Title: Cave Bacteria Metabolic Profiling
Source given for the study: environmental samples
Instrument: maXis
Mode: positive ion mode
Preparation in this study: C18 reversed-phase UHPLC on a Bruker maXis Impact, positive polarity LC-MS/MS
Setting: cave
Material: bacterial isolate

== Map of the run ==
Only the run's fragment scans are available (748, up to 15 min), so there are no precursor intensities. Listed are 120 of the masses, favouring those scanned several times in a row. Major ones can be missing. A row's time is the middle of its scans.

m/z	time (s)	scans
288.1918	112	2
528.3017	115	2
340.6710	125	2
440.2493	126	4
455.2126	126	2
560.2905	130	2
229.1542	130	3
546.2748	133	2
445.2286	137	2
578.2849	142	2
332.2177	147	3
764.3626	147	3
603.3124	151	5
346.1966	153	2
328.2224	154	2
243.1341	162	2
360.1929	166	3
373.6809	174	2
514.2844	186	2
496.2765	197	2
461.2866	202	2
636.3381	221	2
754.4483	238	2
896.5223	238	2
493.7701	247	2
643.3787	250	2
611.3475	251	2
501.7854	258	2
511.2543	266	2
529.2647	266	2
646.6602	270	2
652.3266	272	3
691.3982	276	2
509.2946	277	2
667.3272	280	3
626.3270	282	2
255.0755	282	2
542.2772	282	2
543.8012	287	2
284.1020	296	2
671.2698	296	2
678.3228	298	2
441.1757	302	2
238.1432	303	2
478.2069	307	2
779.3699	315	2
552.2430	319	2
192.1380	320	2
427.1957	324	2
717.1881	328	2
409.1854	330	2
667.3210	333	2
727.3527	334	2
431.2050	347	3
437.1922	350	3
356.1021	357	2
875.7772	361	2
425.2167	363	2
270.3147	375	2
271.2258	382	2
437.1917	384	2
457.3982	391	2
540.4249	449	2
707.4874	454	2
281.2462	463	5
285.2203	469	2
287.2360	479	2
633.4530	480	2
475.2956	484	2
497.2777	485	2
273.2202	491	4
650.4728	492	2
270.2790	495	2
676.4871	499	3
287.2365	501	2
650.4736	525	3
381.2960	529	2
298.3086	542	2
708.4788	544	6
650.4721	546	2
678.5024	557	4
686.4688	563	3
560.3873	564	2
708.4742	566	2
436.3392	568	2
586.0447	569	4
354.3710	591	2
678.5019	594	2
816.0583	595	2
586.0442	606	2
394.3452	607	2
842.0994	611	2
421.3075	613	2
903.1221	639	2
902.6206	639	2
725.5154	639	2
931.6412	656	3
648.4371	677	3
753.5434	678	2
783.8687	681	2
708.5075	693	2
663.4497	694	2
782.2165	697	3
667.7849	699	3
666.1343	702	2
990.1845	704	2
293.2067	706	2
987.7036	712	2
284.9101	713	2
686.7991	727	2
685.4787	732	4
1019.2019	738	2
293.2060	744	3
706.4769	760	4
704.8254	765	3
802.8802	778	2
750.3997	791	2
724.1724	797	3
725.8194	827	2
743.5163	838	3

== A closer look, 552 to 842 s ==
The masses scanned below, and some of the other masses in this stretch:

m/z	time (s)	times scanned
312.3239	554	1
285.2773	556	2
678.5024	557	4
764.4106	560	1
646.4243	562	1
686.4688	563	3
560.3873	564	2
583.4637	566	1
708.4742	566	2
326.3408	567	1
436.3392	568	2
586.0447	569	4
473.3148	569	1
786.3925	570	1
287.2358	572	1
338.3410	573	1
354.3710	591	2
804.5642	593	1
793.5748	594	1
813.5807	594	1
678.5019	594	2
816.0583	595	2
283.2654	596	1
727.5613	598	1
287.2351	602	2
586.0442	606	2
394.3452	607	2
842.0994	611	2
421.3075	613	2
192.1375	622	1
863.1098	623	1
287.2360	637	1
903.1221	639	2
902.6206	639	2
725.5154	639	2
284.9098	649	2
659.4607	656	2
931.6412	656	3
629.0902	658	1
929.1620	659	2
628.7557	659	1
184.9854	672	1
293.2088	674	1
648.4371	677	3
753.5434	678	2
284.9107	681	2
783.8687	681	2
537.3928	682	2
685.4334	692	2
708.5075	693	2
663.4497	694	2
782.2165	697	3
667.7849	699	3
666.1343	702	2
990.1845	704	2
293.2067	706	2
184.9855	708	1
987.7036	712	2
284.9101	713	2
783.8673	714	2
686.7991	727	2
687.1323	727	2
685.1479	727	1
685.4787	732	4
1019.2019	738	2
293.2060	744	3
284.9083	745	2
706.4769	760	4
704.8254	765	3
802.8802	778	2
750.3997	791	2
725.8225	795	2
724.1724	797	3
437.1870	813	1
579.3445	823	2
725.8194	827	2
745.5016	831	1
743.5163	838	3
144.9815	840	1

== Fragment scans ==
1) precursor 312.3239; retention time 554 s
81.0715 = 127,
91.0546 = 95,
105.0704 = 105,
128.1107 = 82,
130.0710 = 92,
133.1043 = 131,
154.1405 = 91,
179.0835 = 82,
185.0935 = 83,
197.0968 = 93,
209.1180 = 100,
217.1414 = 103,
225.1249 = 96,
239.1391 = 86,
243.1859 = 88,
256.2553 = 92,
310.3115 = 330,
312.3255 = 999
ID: Tentative composition C20H42NO+. The call may need more than this one scan.

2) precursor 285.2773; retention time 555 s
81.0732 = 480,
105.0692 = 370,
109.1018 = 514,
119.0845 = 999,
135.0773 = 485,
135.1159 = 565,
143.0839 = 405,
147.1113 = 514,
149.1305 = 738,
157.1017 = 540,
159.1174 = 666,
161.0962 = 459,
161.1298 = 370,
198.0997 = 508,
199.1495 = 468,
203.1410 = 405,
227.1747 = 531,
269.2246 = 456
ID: Tentative composition C18H37O2+. This scan alone may not settle the call. Some main peaks are unassigned, so the spectrum may be mixed.

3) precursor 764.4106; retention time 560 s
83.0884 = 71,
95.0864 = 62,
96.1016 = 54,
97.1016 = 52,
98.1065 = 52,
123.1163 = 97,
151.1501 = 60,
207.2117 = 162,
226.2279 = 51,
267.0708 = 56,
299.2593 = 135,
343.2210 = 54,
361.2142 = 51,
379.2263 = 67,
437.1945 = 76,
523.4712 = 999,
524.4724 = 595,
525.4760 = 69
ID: Fragments with one fitting formula: 151.1501 C11H19+, 97.1016 C7H13+, 95.0864 C7H11+. Formula: undetermined. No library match.

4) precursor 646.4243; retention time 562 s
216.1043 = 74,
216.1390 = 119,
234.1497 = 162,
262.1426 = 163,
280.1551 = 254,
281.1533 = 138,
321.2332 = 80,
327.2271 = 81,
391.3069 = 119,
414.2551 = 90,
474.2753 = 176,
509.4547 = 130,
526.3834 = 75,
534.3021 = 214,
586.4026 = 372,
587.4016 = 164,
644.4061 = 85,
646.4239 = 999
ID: Mass differences fit C2H4O2 to 586.4026. Tentative composition C35H61NNaO8+. This scan alone may not settle the call. (p = 0.73)

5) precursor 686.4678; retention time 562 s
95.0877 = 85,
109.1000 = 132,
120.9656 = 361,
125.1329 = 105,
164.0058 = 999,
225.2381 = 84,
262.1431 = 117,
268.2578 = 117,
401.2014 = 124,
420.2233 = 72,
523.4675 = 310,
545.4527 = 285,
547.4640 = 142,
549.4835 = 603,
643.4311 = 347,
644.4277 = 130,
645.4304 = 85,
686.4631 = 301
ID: Mass differences fit C2H8NO4P to 545.4527. Fragment formulas: 644.4277 C32H64NNaO8P+, 643.4311 C33H65NaO8P+, 125.1329 C9H17+. The ion is C35H70NNaO8P+. (p = 0.99)

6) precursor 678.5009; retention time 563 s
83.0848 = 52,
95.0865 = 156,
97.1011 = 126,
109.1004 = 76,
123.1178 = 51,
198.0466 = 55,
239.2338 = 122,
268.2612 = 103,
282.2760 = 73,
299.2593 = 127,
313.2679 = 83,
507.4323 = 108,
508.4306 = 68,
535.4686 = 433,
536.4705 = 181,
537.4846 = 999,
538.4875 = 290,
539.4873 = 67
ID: Mass differences fit C2H8NO4P to 537.4846. Likely formula C36H72NO8P ([M+H]+, ion C36H73NO8P+). (p = 0.74)

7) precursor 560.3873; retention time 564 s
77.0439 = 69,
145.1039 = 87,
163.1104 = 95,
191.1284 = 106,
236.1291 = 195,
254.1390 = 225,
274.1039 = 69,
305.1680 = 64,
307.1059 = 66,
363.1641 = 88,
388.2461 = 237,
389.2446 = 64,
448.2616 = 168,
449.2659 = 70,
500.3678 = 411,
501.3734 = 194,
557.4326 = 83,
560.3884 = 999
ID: Mass differences fit C2H4O2 to 500.3678. Tentative composition C31H55NNaO6+. This scan alone may not settle the call. (p = 0.70)

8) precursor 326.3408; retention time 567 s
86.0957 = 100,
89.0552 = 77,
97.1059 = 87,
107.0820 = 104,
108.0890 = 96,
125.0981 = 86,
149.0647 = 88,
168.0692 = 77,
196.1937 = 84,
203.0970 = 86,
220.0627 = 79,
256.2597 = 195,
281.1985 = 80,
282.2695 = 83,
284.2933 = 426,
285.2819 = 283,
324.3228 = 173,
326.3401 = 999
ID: Mass differences fit C3H6 to 284.2933. Tentative composition C21H44NO+. This scan alone may not settle the call.

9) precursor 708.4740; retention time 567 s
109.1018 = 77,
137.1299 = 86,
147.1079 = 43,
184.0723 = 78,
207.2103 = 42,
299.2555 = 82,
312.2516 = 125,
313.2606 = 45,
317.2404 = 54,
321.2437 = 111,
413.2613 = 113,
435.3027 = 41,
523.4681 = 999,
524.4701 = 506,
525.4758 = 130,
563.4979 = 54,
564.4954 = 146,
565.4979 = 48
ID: Probably PS 30:0, C36H70NO10P, as [M+H]+. (p = 0.74)

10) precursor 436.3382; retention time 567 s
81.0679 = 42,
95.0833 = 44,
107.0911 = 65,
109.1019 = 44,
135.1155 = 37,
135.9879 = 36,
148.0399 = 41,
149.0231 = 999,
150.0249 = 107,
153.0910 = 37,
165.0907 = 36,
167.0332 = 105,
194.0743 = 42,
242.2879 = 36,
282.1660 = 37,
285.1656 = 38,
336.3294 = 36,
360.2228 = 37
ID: Tentative composition C26H46NO4+. This scan alone may not settle the call. (p = 0.85).
Possible structures for C26H42O4 [M+NH4]+ (probability): Diisononyl phthalate, CC(C)CCCCCCOC(=O)c1ccccc1C(=O)OCCCCCCC(C)C (0.13); Octyl decyl phthalate, CCCCCCCCCCOC(=O)c1ccccc1C(=O)OCCCCCCCC (0.05); Dinonyl phthalate, CCCCCCCCCOC(=O)c1ccccc1C(=O)OCCCCCCCCC (0.05); not listed (0.77)

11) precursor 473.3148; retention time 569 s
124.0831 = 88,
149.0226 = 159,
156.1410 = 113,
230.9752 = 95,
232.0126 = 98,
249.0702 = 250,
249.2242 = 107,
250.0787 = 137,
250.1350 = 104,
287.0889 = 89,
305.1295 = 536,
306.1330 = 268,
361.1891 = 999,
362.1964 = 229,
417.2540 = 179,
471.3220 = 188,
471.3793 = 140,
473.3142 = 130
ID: Mass differences fit C4H8 to 417.2540. Likely formula C29H45O3P ([M+H]+, ion C29H46O3P+). (p = 0.78). Likely class: Benzene and substituted derivatives. This scan alone may not settle the call.
Possible structures for C29H45O3P [M+H]+ (probability): CC(C)(C)c1ccc(OP(C)(=O)Oc2ccc(C(C)(C)C)cc2C(C)(C)C)c(C(C)(C)C)c1 (0.20); bis(2,4-ditert-butylphenyl) methyl phosphite, COP(Oc1ccc(C(C)(C)C)cc1C(C)(C)C)Oc1ccc(C(C)(C)C)cc1C(C)(C)C (0.11); Cc1cc(C(C)(C)C)c(OP(O)Oc2ccc(C(C)(C)C)cc2C(C)(C)C)c(C(C)(C)C)c1 (0.09); not listed (0.60)

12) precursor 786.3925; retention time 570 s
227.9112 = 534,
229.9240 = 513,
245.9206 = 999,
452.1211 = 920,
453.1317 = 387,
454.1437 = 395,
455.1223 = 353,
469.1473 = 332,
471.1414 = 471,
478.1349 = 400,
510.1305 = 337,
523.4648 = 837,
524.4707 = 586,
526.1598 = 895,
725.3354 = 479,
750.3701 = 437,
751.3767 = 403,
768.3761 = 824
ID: Mass differences fit 2 H2O to 750.3701. Formula: undetermined. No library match.

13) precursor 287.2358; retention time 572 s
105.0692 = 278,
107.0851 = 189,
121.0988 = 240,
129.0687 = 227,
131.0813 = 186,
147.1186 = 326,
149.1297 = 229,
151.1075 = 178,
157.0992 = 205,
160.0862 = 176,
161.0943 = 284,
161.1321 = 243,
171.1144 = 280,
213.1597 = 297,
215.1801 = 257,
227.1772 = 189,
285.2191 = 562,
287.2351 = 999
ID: The ion is C20H31O+.

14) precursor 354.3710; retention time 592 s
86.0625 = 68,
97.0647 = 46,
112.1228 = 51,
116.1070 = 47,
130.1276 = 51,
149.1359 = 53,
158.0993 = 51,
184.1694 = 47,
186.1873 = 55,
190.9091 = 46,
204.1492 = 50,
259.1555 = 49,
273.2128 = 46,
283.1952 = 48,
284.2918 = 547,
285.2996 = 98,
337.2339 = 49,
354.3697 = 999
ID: Likely formula C23H47NO ([M+H]+, ion C23H48NO+). (p = 0.74).
Possible structures for C23H47NO [M+H]+ (probability): amylamine-C18:0, CCCCCCCCCCCCCCCCCC(=O)NCCCCC (0.06); N-(3-methylbutyl)octadecanamide, CCCCCCCCCCCCCCCCCC(=O)NCCC(C)C (0.05); not listed (0.89)

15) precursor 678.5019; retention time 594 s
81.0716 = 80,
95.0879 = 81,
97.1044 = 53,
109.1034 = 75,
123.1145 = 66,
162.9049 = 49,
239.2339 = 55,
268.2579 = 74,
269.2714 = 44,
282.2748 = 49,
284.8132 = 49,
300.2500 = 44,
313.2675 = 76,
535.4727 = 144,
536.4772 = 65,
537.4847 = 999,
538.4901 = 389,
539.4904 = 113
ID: Mass differences fit C2H8NO4P to 537.4847. Tentative composition C36H73NO8P+. (p = 0.81)

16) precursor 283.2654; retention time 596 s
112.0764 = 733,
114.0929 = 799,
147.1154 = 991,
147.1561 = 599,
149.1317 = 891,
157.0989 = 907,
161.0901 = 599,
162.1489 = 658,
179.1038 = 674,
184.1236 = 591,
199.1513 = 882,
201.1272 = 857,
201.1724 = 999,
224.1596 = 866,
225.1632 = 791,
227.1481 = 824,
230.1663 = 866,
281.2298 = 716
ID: Tentative composition C18H35O2+. This scan alone may not settle the call. Some main peaks are unassigned, so the spectrum may be mixed.

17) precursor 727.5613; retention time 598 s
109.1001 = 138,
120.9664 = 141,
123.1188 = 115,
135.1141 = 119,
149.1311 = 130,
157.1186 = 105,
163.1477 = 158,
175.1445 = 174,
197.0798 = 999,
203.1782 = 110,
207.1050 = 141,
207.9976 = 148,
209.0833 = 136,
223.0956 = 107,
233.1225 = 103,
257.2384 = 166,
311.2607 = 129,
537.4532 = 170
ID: Tentative composition C44H75N2O6+. (p = 0.57)

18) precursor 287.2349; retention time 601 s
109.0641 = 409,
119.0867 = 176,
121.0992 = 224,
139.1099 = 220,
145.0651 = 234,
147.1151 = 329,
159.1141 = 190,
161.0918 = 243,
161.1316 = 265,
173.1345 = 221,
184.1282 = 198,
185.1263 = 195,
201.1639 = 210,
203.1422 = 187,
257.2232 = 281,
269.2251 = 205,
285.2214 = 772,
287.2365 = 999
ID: Mass differences fit H2O to 269.2251, CH2O to 257.2232. Tentative composition C20H31O+.

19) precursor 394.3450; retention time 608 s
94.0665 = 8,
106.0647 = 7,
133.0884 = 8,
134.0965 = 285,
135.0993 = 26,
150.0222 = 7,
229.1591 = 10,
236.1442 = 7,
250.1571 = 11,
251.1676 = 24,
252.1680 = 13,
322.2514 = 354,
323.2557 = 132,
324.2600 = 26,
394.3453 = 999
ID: Peaks explained: 322.2514 C23H32N+, 134.0965 C9H12N+. Tentatively DODPA, CC(C)(C)CC(C)(C)c1ccc(Nc2ccc(C(C)(C)CC(C)(C)C)cc2)cc1 (C28H43N, [M+H]+). (p = 0.69). Likely class: Benzene and substituted derivatives.
Possible structures for C28H43N [M+H]+ (probability): DODPA, CC(C)(C)CC(C)(C)c1ccc(Nc2ccc(C(C)(C)CC(C)(C)C)cc2)cc1 (0.69); CCCCCC(C)(C)c1ccc(Nc2ccc(C(C)(C)CCCCC)cc2)cc1 (0.12); CCC(C)(C)C(C)(C)c1ccc(Nc2ccc(C(C)(C)C(C)(C)CC)cc2)cc1 (0.04); not listed (0.15)

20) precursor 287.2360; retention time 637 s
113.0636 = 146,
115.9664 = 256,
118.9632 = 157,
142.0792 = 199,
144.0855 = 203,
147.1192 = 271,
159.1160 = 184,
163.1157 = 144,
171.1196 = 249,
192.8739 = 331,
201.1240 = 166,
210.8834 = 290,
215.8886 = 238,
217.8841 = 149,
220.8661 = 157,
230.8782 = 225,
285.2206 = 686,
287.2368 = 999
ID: Tentative composition C20H31O+. Some main peaks are unassigned, so the spectrum may be mixed.

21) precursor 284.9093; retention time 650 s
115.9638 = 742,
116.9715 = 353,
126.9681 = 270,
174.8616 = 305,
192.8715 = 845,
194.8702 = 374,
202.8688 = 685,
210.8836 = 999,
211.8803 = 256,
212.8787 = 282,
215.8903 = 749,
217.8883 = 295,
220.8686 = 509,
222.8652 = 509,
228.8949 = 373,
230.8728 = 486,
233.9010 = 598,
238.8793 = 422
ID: Likely inorganic or metal-containing ion. (p = 0.80)

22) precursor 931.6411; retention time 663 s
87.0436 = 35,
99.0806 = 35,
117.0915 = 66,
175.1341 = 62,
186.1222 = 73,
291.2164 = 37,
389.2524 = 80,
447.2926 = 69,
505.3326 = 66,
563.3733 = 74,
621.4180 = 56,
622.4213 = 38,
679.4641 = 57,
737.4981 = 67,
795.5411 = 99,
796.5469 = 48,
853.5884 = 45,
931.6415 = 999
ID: Mass differences fit C6H6 to 853.5884. Fragments with one fitting formula: 87.0436 C4H7O2+. Formula: undetermined. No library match.

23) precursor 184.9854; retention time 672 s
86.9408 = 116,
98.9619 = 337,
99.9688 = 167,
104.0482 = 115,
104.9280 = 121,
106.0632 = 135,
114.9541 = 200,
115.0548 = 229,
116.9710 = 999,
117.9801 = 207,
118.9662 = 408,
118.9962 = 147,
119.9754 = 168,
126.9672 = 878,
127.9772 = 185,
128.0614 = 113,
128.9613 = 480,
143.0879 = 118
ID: Likely inorganic or metal-containing ion. (p = 0.80)

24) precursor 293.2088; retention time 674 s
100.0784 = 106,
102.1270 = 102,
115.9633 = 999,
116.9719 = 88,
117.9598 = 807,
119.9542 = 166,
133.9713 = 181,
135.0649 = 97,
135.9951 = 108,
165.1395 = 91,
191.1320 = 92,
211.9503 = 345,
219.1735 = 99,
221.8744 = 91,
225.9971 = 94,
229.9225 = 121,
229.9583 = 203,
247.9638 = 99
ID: Fragments with one fitting formula: 165.1395 C10H17N2+, 102.1270 C6H16N+. Formula: undetermined. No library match.

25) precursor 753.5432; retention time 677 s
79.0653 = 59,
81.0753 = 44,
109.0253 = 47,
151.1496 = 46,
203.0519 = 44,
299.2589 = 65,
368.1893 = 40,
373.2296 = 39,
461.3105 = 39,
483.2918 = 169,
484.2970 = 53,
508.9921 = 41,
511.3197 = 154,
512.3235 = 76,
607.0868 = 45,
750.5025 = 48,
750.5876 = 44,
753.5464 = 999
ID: Fragments with one fitting formula: 151.1496 C11H19+. Formula: undetermined. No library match.

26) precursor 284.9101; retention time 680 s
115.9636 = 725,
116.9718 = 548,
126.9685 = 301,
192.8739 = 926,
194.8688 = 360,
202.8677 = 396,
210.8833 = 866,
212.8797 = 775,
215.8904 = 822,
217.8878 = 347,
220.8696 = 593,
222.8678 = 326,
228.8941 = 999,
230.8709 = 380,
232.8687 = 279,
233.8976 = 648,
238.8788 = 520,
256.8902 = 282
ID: Likely inorganic or metal-containing ion. This scan alone may not settle the call. (p = 0.75)

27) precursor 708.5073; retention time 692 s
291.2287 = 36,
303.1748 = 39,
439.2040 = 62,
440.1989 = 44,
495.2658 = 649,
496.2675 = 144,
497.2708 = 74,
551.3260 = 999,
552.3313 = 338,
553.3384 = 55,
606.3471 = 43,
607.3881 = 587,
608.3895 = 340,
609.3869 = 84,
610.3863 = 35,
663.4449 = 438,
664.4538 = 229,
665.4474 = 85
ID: Mass differences fit C2H7N to 663.4449. Candidate ion formulas, none certain: C37H76NO7P2+ 0.09. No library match.

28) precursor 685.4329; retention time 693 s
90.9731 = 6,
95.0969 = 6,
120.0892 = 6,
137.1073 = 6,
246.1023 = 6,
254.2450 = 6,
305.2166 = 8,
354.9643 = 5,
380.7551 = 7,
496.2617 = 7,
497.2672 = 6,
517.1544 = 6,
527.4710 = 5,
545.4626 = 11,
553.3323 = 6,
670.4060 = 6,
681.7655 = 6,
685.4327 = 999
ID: The ion is C42H63NaO4P+. Another ion of the same compound would help confirm this.

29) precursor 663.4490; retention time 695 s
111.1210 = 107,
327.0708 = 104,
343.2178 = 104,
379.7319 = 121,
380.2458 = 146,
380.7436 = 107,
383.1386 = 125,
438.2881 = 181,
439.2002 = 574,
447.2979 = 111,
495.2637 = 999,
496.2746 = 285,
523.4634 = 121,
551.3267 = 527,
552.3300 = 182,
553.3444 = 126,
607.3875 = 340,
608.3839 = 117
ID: Mass differences fit C4H8 to 607.3875. Tentative composition C42H64O4P+. (p = 0.81).
Possible structures for C42H63O4P [M+H]+ (probability): Tris(2,4-di-tert-butylphenyl)phosphate, CC(C)(C)c1ccc(OP(=O)(Oc2ccc(C(C)(C)C)cc2C(C)(C)C)Oc2ccc(C(C)(C)C)cc2C(C)(C)C)c(C(C)(C)C)c1 (0.19); tris(2,6-ditert-butylphenyl) phosphate, CC(C)(C)c1cccc(C(C)(C)C)c1OP(=O)(Oc1c(C(C)(C)C)cccc1C(C)(C)C)Oc1c(C(C)(C)C)cccc1C(C)(C)C (0.04); not listed (0.77)

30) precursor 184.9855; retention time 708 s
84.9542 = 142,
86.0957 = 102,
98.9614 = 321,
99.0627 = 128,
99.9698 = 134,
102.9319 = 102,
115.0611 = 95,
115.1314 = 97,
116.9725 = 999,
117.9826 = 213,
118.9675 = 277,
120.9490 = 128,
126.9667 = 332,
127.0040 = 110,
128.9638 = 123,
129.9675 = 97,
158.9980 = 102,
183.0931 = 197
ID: Likely inorganic or metal-containing ion. (p = 0.80)

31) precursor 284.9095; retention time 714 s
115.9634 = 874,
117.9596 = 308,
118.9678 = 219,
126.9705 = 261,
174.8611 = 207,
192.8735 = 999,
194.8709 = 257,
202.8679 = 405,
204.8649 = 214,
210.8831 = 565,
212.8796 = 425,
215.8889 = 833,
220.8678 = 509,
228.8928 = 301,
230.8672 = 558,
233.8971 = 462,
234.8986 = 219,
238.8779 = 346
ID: Likely inorganic or metal-containing ion. (p = 0.80)

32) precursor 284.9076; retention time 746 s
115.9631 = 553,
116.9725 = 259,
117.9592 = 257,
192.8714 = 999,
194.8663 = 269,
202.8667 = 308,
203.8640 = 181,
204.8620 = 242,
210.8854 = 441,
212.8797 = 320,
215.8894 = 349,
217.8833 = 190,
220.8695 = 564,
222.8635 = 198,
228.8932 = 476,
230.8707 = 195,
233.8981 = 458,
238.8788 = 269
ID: Likely inorganic or metal-containing ion. This scan alone may not settle the call. (p = 0.77)

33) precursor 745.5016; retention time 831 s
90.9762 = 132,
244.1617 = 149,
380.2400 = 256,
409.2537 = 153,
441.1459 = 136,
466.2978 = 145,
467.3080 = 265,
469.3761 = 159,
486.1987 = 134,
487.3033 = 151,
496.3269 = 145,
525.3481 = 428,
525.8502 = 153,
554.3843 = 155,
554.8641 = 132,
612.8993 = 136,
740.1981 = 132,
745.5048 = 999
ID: Tentative composition C38H75NaO10P+. This scan alone may not settle the call.

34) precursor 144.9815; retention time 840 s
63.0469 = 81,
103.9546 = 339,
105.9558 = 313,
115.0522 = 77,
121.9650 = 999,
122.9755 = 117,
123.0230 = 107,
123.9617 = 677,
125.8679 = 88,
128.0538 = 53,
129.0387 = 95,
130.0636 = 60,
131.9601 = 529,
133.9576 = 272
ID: Likely inorganic or metal-containing ion. (p = 0.80)

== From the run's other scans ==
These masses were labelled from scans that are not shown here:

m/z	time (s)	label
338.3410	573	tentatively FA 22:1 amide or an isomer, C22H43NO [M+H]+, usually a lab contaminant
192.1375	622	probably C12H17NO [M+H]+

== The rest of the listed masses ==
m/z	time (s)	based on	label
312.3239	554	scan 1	tentatively C20H42NO+
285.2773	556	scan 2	tentatively C18H37O2+ (the spectrum may be mixed)
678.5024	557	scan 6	probably C36H72NO8P [M+H]+
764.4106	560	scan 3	unlabelled
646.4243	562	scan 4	tentatively C35H61NNaO8+
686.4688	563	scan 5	C35H70NNaO8P+
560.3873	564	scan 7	tentatively C31H55NNaO6+
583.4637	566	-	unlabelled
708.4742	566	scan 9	likely PS 30:0, C36H70NO10P [M+H]+
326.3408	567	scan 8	tentatively C21H44NO+
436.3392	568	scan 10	tentatively C26H46NO4+
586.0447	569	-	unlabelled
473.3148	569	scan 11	probably C29H45O3P [M+H]+
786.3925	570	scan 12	unlabelled
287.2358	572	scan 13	probably C20H31O+
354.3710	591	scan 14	probably C23H47NO [M+H]+
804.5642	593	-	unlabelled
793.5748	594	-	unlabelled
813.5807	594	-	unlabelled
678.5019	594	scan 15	tentatively C36H73NO8P+
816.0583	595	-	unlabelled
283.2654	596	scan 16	tentatively C18H35O2+ (the spectrum may be mixed)
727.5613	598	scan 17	tentatively C44H75N2O6+
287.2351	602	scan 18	tentatively C20H31O+
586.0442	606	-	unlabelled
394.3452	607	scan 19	tentatively DODPA, C28H43N [M+H]+, usually a lab contaminant
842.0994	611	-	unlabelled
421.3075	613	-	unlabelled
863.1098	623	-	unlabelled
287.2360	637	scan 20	tentatively C20H31O+ (the spectrum may be mixed)
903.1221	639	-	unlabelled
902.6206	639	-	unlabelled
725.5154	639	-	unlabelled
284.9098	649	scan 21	probably an inorganic or metal-containing ion
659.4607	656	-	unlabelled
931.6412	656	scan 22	unlabelled
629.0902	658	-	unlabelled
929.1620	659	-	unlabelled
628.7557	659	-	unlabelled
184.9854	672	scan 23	probably an inorganic or metal-containing ion
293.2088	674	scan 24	unlabelled
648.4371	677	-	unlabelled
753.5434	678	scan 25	unlabelled
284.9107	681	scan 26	probably an inorganic or metal-containing ion
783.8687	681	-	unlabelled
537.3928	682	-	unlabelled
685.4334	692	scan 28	probably C42H63NaO4P+
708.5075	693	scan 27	unlabelled
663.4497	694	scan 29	tentatively C42H64O4P+
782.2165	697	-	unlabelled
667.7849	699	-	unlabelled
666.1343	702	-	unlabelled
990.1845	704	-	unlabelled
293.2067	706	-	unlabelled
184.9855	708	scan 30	probably an inorganic or metal-containing ion
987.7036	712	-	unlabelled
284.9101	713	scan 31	probably an inorganic or metal-containing ion
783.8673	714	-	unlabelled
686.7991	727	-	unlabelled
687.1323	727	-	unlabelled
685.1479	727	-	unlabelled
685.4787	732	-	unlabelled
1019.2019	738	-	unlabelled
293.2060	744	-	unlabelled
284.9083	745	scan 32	probably an inorganic or metal-containing ion
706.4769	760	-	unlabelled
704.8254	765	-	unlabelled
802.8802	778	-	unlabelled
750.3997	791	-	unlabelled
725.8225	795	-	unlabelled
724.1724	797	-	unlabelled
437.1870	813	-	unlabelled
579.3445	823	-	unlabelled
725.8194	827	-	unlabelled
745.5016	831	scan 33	tentatively C38H75NaO10P+
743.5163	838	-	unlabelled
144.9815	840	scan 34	probably an inorganic or metal-containing ion